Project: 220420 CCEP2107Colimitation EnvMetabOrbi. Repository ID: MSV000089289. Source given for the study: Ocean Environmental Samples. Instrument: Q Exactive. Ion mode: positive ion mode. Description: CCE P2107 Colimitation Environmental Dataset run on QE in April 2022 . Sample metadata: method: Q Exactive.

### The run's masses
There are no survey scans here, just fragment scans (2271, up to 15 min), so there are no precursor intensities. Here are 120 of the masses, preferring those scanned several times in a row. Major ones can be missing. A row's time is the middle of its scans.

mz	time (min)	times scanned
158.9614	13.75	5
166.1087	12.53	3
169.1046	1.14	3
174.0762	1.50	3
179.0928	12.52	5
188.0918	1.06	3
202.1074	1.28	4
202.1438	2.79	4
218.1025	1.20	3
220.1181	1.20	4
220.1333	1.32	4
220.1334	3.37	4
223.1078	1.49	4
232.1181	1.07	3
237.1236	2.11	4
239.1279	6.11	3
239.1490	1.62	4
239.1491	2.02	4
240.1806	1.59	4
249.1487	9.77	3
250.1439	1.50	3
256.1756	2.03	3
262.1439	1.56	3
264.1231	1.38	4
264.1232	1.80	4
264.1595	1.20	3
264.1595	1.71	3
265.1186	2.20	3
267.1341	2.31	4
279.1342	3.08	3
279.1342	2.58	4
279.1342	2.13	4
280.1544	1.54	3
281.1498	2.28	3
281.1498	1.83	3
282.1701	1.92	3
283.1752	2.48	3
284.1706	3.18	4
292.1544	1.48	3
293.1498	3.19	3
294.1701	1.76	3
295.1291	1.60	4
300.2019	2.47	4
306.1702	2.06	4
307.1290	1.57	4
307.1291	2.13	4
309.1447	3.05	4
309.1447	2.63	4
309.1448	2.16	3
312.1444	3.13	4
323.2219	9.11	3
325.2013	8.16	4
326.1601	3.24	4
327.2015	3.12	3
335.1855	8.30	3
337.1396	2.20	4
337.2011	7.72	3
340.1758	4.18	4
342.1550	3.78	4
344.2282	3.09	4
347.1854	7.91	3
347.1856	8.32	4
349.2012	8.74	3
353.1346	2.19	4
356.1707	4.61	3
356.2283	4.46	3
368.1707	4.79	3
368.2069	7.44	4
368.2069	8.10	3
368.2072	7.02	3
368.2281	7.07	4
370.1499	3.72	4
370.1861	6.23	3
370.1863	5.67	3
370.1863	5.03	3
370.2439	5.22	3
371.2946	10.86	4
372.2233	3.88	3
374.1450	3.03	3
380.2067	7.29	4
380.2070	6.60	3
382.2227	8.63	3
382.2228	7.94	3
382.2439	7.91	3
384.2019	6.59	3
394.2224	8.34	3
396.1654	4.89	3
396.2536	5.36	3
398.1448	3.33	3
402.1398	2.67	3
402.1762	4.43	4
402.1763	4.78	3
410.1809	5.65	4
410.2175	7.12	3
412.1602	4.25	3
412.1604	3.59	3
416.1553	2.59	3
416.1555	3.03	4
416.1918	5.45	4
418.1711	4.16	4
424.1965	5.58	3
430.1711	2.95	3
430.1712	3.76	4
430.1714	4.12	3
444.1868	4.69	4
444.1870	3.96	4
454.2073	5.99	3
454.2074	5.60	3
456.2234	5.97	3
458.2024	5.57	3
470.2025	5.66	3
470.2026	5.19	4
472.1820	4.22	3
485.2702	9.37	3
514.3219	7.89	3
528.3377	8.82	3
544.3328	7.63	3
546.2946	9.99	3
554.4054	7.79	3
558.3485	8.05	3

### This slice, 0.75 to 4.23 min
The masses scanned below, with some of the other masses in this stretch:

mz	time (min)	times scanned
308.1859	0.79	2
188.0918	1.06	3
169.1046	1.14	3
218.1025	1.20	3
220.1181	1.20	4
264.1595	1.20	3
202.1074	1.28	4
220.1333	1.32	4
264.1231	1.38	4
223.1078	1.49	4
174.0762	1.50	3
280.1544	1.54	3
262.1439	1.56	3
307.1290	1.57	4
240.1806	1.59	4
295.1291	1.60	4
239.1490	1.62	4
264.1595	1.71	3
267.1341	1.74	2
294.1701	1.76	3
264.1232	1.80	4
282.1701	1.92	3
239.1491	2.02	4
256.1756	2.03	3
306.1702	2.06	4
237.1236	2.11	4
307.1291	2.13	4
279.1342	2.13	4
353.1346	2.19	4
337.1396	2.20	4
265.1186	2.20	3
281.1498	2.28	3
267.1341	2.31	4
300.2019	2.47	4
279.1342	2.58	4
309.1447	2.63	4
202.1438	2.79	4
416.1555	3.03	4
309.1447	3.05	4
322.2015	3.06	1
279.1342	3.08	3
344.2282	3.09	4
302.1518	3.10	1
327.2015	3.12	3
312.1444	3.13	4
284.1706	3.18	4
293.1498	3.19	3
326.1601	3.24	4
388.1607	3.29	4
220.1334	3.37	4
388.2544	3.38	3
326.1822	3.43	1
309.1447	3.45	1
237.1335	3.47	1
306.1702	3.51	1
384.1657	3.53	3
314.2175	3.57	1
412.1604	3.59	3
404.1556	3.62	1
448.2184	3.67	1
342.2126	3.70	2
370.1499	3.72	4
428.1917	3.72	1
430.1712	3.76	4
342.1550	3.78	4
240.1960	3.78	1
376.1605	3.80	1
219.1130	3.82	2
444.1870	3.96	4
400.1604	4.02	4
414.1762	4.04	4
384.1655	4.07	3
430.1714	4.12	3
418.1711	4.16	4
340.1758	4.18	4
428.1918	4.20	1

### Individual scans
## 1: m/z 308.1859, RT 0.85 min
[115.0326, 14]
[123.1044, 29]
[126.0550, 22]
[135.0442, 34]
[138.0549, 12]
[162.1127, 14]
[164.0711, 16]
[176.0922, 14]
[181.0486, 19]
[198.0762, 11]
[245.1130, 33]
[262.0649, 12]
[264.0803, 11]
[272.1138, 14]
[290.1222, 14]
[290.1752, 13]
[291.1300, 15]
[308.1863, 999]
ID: Ion formula probably C17H26NO4+. A better scan would help confirm this. (p = 0.79).
Peak formulas, by exact mass:
  126.0550 C6H8NO2+
  135.0442 C8H7O2+
  138.0549 C7H8NO2+
  162.1127 C7H16NO3+
  164.0711 C9H10NO2+
  176.0922 C7H14NO4+
  198.0762 C9H12NO4+
  290.1752 C17H24NO3+
  308.1863 precursor

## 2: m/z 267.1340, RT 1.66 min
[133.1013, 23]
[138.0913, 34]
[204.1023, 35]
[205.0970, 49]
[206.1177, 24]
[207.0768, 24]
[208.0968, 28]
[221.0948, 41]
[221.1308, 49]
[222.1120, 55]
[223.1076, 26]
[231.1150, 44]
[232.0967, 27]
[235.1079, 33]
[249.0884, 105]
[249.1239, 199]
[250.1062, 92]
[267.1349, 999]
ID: The ion is C13H19N2O4+. (p = 0.91).
Peak formulas, by exact mass:
  133.1013 C10H13+
  138.0913 C8H12NO+
  204.1023 C12H14NO2+
  205.0970 C11H13N2O2+
  206.1177 C12H16NO2+
  207.0768 C10H11N2O3+
  208.0968 C11H14NO3+
  222.1120 C12H16NO3+
  223.1076 C11H15N2O3+
  232.0967 C13H14NO3+
  235.1079 C12H15N2O3+
  249.1239 C13H17N2O3+
  267.1349 precursor

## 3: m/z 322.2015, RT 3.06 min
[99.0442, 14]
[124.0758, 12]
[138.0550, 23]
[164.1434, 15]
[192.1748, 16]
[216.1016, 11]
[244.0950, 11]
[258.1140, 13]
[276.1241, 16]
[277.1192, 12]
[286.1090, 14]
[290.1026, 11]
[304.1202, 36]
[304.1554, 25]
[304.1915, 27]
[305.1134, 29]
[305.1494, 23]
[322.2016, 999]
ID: Ion formula probably C18H28NO4+. A better scan would help confirm this.

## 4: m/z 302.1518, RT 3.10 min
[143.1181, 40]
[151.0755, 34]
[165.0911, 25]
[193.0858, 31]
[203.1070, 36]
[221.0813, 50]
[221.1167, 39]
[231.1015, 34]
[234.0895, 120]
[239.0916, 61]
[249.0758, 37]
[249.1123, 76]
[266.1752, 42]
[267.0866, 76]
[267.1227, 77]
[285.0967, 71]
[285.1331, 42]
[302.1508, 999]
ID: Likely calcium adduct ion: CaC12H26N2O4+. (p = 0.54)

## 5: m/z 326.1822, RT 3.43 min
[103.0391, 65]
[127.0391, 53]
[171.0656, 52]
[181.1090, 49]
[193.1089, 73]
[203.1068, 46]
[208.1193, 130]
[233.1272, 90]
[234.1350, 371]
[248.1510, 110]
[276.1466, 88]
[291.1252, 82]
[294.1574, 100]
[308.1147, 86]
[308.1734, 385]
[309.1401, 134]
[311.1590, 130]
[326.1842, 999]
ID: Likely formula C14H23N5O4 ([M+H]+, ion C14H24N5O4+). A better scan would help confirm this. (p = 0.73).
Peak formulas, by exact mass:
  103.0391 C4H7O3+
  127.0391 C6H7O3+
  171.0656 C8H11O4+
  181.1090 C8H13N4O+
  193.1089 C9H13N4O+
  208.1193 C9H14N5O+
  233.1272 C11H15N5O+•
  234.1350 C11H16N5O+
  248.1510 C12H18N5O+
  276.1466 C13H18N5O2+
  311.1590 C13H21N5O4+•
  326.1842 precursor

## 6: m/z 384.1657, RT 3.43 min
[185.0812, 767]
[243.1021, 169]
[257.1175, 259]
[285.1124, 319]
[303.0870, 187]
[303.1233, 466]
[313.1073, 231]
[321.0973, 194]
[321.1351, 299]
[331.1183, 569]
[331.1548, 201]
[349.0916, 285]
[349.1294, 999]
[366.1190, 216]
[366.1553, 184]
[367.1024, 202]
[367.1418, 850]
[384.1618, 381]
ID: Likely formula C18H22O8 ([M+NH4]+, ion C18H26NO8+). (p = 0.98).
Peak formulas, by exact mass:
  185.0812 C9H13O4+
  243.1021 C15H15O3+
  257.1175 C16H17O3+
  285.1124 C17H17O4+
  303.0870 C16H15O6+
  303.1233 C17H19O5+
  313.1073 C18H17O5+
  321.0973 C16H17O7+
  331.1183 C18H19O6+
  349.1294 C18H21O7+
  366.1553 C18H24NO7+
  384.1618 precursor

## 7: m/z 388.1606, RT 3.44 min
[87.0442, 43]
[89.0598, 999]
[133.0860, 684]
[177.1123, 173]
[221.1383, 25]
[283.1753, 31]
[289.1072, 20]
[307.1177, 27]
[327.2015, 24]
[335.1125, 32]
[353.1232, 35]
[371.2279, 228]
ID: Likely formula C17H22O9 ([M+NH4]+, ion C17H26NO9+). (p = 0.87).
Peak formulas, by exact mass:
  87.0442 C4H7O2+
  89.0598 C4H9O2+
  133.0860 C6H13O3+
  177.1123 C8H17O4+

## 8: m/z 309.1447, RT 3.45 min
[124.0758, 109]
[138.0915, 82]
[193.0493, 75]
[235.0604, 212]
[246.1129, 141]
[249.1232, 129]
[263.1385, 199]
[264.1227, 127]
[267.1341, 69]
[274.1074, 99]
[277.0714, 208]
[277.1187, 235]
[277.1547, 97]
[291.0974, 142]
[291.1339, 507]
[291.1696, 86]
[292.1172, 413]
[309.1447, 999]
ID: The ion is C15H21N2O5+. (p = 0.99).
Peak formulas, by exact mass:
  124.0758 C7H10NO+
  138.0915 C8H12NO+
  193.0493 C10H9O4+
  235.0604 C12H11O5+
  246.1129 C14H16NO3+
  249.1232 C13H17N2O3+
  263.1385 C14H19N2O3+
  264.1227 C14H18NO4+
  267.1341 C13H19N2O4+
  274.1074 C15H16NO4+
  277.1187 C14H17N2O4+
  291.1339 C15H19N2O4+
  309.1447 precursor

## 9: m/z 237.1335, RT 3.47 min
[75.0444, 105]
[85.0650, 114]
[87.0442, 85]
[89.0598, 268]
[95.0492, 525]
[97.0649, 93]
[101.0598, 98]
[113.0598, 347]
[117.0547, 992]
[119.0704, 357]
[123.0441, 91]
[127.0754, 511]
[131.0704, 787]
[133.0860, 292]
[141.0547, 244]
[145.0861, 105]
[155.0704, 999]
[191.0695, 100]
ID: Likely formula C10H20O6 ([M+H]+, ion C10H21O6+). (p = 1.00).
Peak formulas, by exact mass:
  75.0444 C3H7O2+
  85.0650 C5H9O+
  87.0442 C4H7O2+
  89.0598 C4H9O2+
  95.0492 C6H7O+
  97.0649 C6H9O+
  101.0598 C5H9O2+
  113.0598 C6H9O2+
  117.0547 C5H9O3+
  119.0704 C5H11O3+
  123.0441 C7H7O2+
  127.0754 C7H11O2+
  131.0704 C6H11O3+
  133.0860 C6H13O3+
  141.0547 C7H9O3+
  145.0861 C7H13O3+
  155.0704 C8H11O3+

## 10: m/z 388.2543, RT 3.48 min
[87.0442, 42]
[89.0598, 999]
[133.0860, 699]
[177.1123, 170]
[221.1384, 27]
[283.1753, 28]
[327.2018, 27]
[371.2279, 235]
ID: Best structure, with high confidence: Octaethylene glycol, OCCOCCOCCOCCOCCOCCOCCOCCO (C16H34O9, [M+NH4]+). (p = 0.91). Likely class: Organooxygen compounds.
Possible structures for C16H34O9 [M+NH4]+ (probability):
  Octaethylene glycol, OCCOCCOCCOCCOCCOCCOCCOCCO (91%)
  other (9%)
Peak formulas, by exact mass:
  87.0442 C4H7O2+
  89.0598 C4H9O2+ (*CCOCCO)
  133.0860 C6H13O3+ (*CCOCCOCCO)
  177.1123 C8H17O4+ (*CCOCCOCCOCCO)
  371.2279 C16H35O9+

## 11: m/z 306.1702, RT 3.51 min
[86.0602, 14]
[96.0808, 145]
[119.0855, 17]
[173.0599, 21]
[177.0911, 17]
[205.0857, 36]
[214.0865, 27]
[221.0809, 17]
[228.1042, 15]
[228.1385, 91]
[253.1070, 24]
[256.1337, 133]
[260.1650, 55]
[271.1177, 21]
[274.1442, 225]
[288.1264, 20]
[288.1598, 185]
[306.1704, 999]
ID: Likely formula C17H23NO4 ([M+H]+, ion C17H24NO4+). (p = 0.89).
Peak formulas, by exact mass:
  86.0602 C4H8NO+
  96.0808 C6H10N+
  119.0855 C9H11+
  173.0599 C11H9O2+
  177.0911 C11H13O2+
  205.0857 C12H13O3+
  221.0809 C12H13O4+
  228.1385 C15H18NO+
  256.1337 C16H18NO2+
  260.1650 C16H22NO2+
  274.1442 C16H20NO3+
  288.1598 C17H22NO3+
  306.1704 precursor

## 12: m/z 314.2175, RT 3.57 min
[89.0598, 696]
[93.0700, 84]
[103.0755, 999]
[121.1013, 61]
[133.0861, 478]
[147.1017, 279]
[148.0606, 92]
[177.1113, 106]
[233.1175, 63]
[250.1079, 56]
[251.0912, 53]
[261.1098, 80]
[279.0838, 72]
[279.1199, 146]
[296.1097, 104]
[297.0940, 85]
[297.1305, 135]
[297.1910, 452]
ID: Likely formula C13H28O7 ([M+NH4]+, ion C13H32NO7+). (p = 1.00).
Possible structures for C13H28O7 [M+NH4]+ (probability):
  hexaethylene glycol monomethyl ether, COCCOCCOCCOCCOCCOCCO (46%)
  other (54%)
Peak formulas, by exact mass:
  89.0598 C4H9O2+
  93.0700 C7H9+
  103.0755 C5H11O2+
  121.1013 C9H13+
  133.0861 C6H13O3+
  147.1017 C7H15O3+
  297.1910 C13H29O7+

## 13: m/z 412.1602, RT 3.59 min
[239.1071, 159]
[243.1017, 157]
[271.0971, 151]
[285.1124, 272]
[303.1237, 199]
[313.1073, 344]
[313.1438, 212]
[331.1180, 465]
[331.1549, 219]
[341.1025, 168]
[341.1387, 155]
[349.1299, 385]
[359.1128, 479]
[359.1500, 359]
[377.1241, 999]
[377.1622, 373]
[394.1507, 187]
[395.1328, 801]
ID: Likely formula C19H22O9 ([M+NH4]+, ion C19H26NO9+). (p = 0.91).
Peak formulas, by exact mass:
  239.1071 C16H15O2+
  243.1017 C15H15O3+
  271.0971 C16H15O4+
  285.1124 C17H17O4+
  303.1237 C17H19O5+
  313.1073 C18H17O5+
  331.1180 C18H19O6+
  341.1025 C19H17O6+
  359.1128 C19H19O7+
  377.1241 C19H21O8+
  394.1507 C19H24NO8+

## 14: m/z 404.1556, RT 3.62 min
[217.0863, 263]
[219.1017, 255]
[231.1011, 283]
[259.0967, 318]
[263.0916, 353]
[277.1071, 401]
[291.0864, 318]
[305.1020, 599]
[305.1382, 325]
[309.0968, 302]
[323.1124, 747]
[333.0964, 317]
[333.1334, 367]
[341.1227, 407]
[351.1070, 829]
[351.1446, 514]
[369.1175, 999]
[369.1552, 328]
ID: Likely formula C17H22O10 ([M+NH4]+, ion C17H26NO10+). (p = 0.95).
Peak formulas, by exact mass:
  217.0863 C13H13O3+
  219.1017 C13H15O3+
  231.1011 C14H15O3+
  259.0967 C15H15O4+
  263.0916 C14H15O5+
  277.1071 C15H17O5+
  291.0864 C15H15O6+
  305.1020 C16H17O6+
  309.0968 C15H17O7+
  323.1124 C16H19O7+
  333.0964 C17H17O7+
  341.1227 C16H21O8+
  351.1070 C17H19O8+
  369.1175 C17H21O9+

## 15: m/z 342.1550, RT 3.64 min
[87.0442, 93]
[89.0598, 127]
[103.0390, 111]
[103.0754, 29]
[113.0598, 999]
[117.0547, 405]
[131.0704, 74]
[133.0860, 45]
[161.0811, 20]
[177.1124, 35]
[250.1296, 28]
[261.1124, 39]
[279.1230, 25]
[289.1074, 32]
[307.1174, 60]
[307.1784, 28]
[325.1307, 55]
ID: The ion is C16H24NO7+. (p = 0.99).
Peak formulas, by exact mass:
  87.0442 C4H7O2+
  89.0598 C4H9O2+
  103.0390 C4H7O3+
  113.0598 C6H9O2+
  117.0547 C5H9O3+
  131.0704 C6H11O3+
  133.0860 C6H13O3+
  307.1174 C16H19O6+

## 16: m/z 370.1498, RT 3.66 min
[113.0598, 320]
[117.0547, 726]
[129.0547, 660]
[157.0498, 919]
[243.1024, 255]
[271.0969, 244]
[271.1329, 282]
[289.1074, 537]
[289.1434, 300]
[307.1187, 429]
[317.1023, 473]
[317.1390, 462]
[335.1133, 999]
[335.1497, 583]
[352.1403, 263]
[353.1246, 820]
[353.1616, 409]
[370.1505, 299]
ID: The ion is C17H24NO8+. (p = 0.99).
Peak formulas, by exact mass:
  113.0598 C6H9O2+
  117.0547 C5H9O3+
  129.0547 C6H9O3+
  157.0498 C7H9O4+
  243.1024 C15H15O3+
  271.0969 C16H15O4+
  289.1074 C16H17O5+
  307.1187 C16H19O6+
  317.1023 C17H17O6+
  335.1133 C17H19O7+
  352.1403 C17H22NO7+
  370.1505 precursor

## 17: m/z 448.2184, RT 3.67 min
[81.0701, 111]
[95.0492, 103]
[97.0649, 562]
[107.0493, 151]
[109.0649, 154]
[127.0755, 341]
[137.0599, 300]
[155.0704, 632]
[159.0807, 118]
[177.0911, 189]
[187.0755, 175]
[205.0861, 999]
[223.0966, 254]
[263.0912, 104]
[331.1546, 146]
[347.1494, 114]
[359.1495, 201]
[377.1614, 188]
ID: Likely formula C20H30O10 ([M+NH4]+, ion C20H34NO10+). (p = 0.97).
Peak formulas, by exact mass:
  81.0701 C6H9+
  95.0492 C6H7O+
  97.0649 C6H9O+
  107.0493 C7H7O+
  109.0649 C7H9O+
  127.0755 C7H11O2+
  137.0599 C8H9O2+
  155.0704 C8H11O3+
  159.0807 C11H11O+
  177.0911 C11H13O2+
  187.0755 C12H11O2+
  205.0861 C12H13O3+
  223.0966 C12H15O4+
  331.1546 C19H23O5+
  347.1494 C19H23O6+
  359.1495 C20H23O6+

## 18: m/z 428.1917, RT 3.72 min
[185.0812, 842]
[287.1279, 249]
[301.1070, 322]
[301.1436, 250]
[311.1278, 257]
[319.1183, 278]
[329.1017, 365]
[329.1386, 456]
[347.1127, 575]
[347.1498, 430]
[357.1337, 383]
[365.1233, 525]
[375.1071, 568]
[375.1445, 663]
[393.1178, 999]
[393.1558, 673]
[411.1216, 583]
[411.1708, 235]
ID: Likely formula C20H26O9 ([M+NH4]+, ion C20H30NO9+). (p = 0.96).
Peak formulas, by exact mass:
  185.0812 C9H13O4+
  287.1279 C17H19O4+
  301.1070 C17H17O5+
  301.1436 C18H21O4+
  311.1278 C19H19O4+
  319.1183 C17H19O6+
  329.1017 C18H17O6+
  329.1386 C19H21O5+
  347.1127 C18H19O7+
  347.1498 C19H23O6+
  357.1337 C20H21O6+
  365.1233 C18H21O8+
  375.1445 C20H23O7+
  393.1558 C20H25O8+

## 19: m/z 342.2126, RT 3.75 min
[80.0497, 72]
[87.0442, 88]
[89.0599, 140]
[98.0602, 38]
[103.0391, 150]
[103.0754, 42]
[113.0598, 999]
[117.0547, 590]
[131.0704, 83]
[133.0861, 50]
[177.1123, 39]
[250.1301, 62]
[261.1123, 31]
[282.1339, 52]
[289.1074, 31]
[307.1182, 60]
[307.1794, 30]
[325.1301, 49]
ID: Likely formula C14H28O8 ([M+NH4]+, ion C14H32NO8+). (p = 0.97).
Peak formulas, by exact mass:
  87.0442 C4H7O2+
  89.0599 C4H9O2+
  103.0391 C4H7O3+
  103.0754 C5H11O2+
  113.0598 C6H9O2+
  117.0547 C5H9O3+
  131.0704 C6H11O3+
  133.0861 C6H13O3+

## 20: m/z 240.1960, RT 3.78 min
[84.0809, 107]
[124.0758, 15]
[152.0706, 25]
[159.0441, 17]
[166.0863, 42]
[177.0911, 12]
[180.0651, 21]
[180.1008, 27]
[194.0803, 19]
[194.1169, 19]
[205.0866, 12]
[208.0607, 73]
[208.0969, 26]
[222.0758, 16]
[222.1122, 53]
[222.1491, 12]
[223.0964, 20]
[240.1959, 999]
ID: Ion formula probably C14H26NO2+. May be an in-source fragment.

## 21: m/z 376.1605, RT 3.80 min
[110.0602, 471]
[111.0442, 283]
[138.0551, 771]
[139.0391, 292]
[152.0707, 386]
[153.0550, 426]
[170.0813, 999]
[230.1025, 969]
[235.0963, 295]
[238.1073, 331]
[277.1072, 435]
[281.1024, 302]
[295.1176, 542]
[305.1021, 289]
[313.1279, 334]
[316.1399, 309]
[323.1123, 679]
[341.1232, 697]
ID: The ion is C16H26NO9+. (p = 1.00).
Peak formulas, by exact mass:
  111.0442 C6H7O2+
  139.0391 C7H7O3+
  152.0707 C8H10NO2+
  153.0550 C8H9O3+
  170.0813 C8H12NO3+
  230.1025 C10H16NO5+
  235.0963 C13H15O4+
  238.1073 C12H16NO4+
  277.1072 C15H17O5+
  281.1024 C14H17O6+
  295.1176 C15H19O6+
  305.1021 C16H17O6+
  313.1279 C15H21O7+
  316.1399 C14H22NO7+
  323.1123 C16H19O7+
  341.1232 C16H21O8+

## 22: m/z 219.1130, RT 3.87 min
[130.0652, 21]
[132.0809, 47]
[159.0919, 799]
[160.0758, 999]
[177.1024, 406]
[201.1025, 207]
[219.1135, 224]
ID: Likely formula C12H14N2O2 ([M+H]+, ion C12H15N2O2+). (p = 1.00).
Possible structures for C12H14N2O2 [M+H]+ (probability):
  N-Acetylserotonin, CC(=O)NCCc1c[nH]c2ccc(O)cc12 (11%)
  3a-acetoxyl-1,2,3,3a,8,8a-hexahydropyrrolo-[2,3-b]indol, CC(=O)OC12CCNC1Nc1ccccc12 (3%)
  other (86%)
Peak formulas, by exact mass:
  132.0809 C9H10N+
  159.0919 C10H11N2+
  160.0758 C10H10NO+
  177.1024 C10H13N2O+
  201.1025 C12H13N2O+
  219.1135 precursor

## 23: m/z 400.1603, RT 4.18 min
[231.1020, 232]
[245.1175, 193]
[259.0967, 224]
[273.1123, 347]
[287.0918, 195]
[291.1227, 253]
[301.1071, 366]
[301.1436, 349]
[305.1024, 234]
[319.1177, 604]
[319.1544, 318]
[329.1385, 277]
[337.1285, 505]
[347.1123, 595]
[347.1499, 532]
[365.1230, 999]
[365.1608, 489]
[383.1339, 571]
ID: Likely formula C18H22O9 ([M+NH4]+, ion C18H26NO9+). (p = 0.99).
Peak formulas, by exact mass:
  231.1020 C14H15O3+
  245.1175 C15H17O3+
  259.0967 C15H15O4+
  273.1123 C16H17O4+
  287.0918 C16H15O5+
  291.1227 C16H19O5+
  301.1071 C17H17O5+
  305.1024 C16H17O6+
  319.1177 C17H19O6+
  337.1285 C17H21O7+
  347.1123 C18H19O7+
  365.1230 C18H21O8+
  383.1339 C18H23O9+

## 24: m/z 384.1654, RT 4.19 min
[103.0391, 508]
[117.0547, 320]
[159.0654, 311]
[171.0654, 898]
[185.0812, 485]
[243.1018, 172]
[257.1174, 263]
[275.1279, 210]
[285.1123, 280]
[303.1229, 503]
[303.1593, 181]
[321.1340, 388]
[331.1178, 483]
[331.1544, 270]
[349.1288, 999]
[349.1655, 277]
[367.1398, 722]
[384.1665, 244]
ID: The ion is C18H26NO8+. (p = 1.00).
Peak formulas, by exact mass:
  103.0391 C4H7O3+
  117.0547 C5H9O3+
  159.0654 C7H11O4+
  171.0654 C8H11O4+
  185.0812 C9H13O4+
  243.1018 C15H15O3+
  257.1174 C16H17O3+
  275.1279 C16H19O4+
  285.1123 C17H17O4+
  303.1229 C17H19O5+
  321.1340 C17H21O6+
  331.1178 C18H19O6+
  349.1288 C18H21O7+
  367.1398 C18H23O8+
  384.1665 precursor

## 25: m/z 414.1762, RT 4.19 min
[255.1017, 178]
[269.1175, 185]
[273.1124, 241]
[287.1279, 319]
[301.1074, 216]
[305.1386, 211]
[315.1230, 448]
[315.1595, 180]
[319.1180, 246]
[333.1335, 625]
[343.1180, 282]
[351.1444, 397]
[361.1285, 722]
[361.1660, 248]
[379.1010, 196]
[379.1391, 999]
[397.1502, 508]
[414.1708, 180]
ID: Likely formula C19H24O9 ([M+NH4]+, ion C19H28NO9+). (p = 0.98).
Peak formulas, by exact mass:
  255.1017 C16H15O3+
  269.1175 C17H17O3+
  273.1124 C16H17O4+
  287.1279 C17H19O4+
  301.1074 C17H17O5+
  305.1386 C17H21O5+
  315.1230 C18H19O5+
  319.1180 C17H19O6+
  333.1335 C18H21O6+
  343.1180 C19H19O6+
  351.1444 C18H23O7+
  361.1285 C19H21O7+
  379.1391 C19H23O8+
  397.1502 C19H25O9+

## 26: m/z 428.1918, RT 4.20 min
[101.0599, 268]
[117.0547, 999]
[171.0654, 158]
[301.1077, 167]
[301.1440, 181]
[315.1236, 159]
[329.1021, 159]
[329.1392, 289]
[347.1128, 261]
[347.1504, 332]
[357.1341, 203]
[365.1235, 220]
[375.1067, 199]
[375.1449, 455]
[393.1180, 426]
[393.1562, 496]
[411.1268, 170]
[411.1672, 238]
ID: Likely formula C20H26O9 ([M+NH4]+, ion C20H30NO9+). (p = 0.97).
Peak formulas, by exact mass:
  101.0599 C5H9O2+
  117.0547 C5H9O3+
  171.0654 C8H11O4+
  301.1077 C17H17O5+
  301.1440 C18H21O4+
  315.1236 C18H19O5+
  329.1021 C18H17O6+
  329.1392 C19H21O5+
  347.1128 C18H19O7+
  357.1341 C20H21O6+
  365.1235 C18H21O8+
  375.1449 C20H23O7+

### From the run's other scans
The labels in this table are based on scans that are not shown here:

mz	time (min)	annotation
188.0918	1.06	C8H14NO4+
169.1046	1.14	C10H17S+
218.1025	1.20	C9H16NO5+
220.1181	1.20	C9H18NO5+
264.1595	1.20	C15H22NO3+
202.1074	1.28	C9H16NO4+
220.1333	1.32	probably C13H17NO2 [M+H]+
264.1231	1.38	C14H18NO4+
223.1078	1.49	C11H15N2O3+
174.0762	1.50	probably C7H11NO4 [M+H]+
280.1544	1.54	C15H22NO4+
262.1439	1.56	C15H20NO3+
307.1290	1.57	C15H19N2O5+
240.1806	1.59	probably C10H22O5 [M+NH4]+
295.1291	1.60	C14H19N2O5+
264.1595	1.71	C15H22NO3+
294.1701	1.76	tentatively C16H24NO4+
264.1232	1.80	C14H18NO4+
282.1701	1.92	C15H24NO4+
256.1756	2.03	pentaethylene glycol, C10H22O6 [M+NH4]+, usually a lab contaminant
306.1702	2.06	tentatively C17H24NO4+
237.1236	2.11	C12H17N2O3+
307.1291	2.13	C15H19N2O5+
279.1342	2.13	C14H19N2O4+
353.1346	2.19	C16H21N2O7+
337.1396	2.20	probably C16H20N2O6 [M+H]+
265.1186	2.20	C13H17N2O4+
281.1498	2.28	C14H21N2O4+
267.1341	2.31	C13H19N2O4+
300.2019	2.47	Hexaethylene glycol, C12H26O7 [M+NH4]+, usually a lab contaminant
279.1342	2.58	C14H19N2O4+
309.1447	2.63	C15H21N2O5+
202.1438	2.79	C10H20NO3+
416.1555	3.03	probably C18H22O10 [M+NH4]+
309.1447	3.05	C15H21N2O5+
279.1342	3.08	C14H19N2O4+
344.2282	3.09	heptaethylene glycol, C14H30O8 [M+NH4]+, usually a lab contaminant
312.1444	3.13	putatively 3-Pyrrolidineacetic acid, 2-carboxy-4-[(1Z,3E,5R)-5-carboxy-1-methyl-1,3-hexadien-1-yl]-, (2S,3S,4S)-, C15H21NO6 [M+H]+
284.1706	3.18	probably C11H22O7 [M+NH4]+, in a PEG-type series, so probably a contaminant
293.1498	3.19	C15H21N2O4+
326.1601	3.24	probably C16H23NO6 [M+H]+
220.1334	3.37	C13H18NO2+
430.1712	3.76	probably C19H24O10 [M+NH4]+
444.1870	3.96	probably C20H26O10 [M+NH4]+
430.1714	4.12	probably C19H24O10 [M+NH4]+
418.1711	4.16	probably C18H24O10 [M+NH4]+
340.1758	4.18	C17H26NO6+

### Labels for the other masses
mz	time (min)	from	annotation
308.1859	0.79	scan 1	tentatively C17H26NO4+
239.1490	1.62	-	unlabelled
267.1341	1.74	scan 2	C13H19N2O4+
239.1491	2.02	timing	probably [M+H]+ of the molecule that gives 256.1756 (pentaethylene glycol), usually a lab contaminant
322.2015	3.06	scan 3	tentatively C18H28NO4+
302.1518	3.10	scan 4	probably a calcium adduct ion
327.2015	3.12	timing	probably [M+H]+ of the molecule that gives 344.2282 (heptaethylene glycol), usually a lab contaminant
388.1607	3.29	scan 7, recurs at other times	probably C17H22O9 [M+NH4]+ (perhaps background, or a peak's tail)
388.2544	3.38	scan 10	Octaethylene glycol, C16H34O9 [M+NH4]+, usually a lab contaminant
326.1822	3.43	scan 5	probably C14H23N5O4 [M+H]+
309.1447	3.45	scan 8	C15H21N2O5+
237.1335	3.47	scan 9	probably C10H20O6 [M+H]+
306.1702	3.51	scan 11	probably C17H23NO4 [M+H]+
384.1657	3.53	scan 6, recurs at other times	probably C18H22O8 [M+NH4]+ (perhaps background, or a peak's tail)
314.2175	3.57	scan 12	probably C13H28O7 [M+NH4]+
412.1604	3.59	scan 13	probably C19H22O9 [M+NH4]+
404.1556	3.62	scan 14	probably C17H22O10 [M+NH4]+
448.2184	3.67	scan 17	probably C20H30O10 [M+NH4]+
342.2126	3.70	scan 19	probably C14H28O8 [M+NH4]+, in a PEG-type series, so probably a contaminant
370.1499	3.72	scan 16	C17H24NO8+
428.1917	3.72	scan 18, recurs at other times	probably C20H26O9 [M+NH4]+ (perhaps background, or a peak's tail)
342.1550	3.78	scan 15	C16H24NO7+
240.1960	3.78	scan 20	tentatively C14H26NO2+
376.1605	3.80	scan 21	C16H26NO9+
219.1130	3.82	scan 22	probably C12H14N2O2 [M+H]+
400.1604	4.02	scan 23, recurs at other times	probably C18H22O9 [M+NH4]+ (perhaps background, or a peak's tail)
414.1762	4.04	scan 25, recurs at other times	probably C19H24O9 [M+NH4]+ (perhaps background, or a peak's tail)
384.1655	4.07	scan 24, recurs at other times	C18H26NO8+ (perhaps background, or a peak's tail)
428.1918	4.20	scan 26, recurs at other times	probably C20H26O9 [M+NH4]+ (perhaps background, or a peak's tail)

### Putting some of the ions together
- At 2.03 min, 2 masses probably come from one molecule, pentaethylene glycol (C10H22O6), usually a lab contaminant: 256.1756 [M+NH4]+ and 239.1491 [M+H]+.
- At 3.09 min, 2 masses probably come from one molecule, heptaethylene glycol (C14H30O8), usually a lab contaminant: 344.2282 [M+NH4]+ and 327.2015 [M+H]+.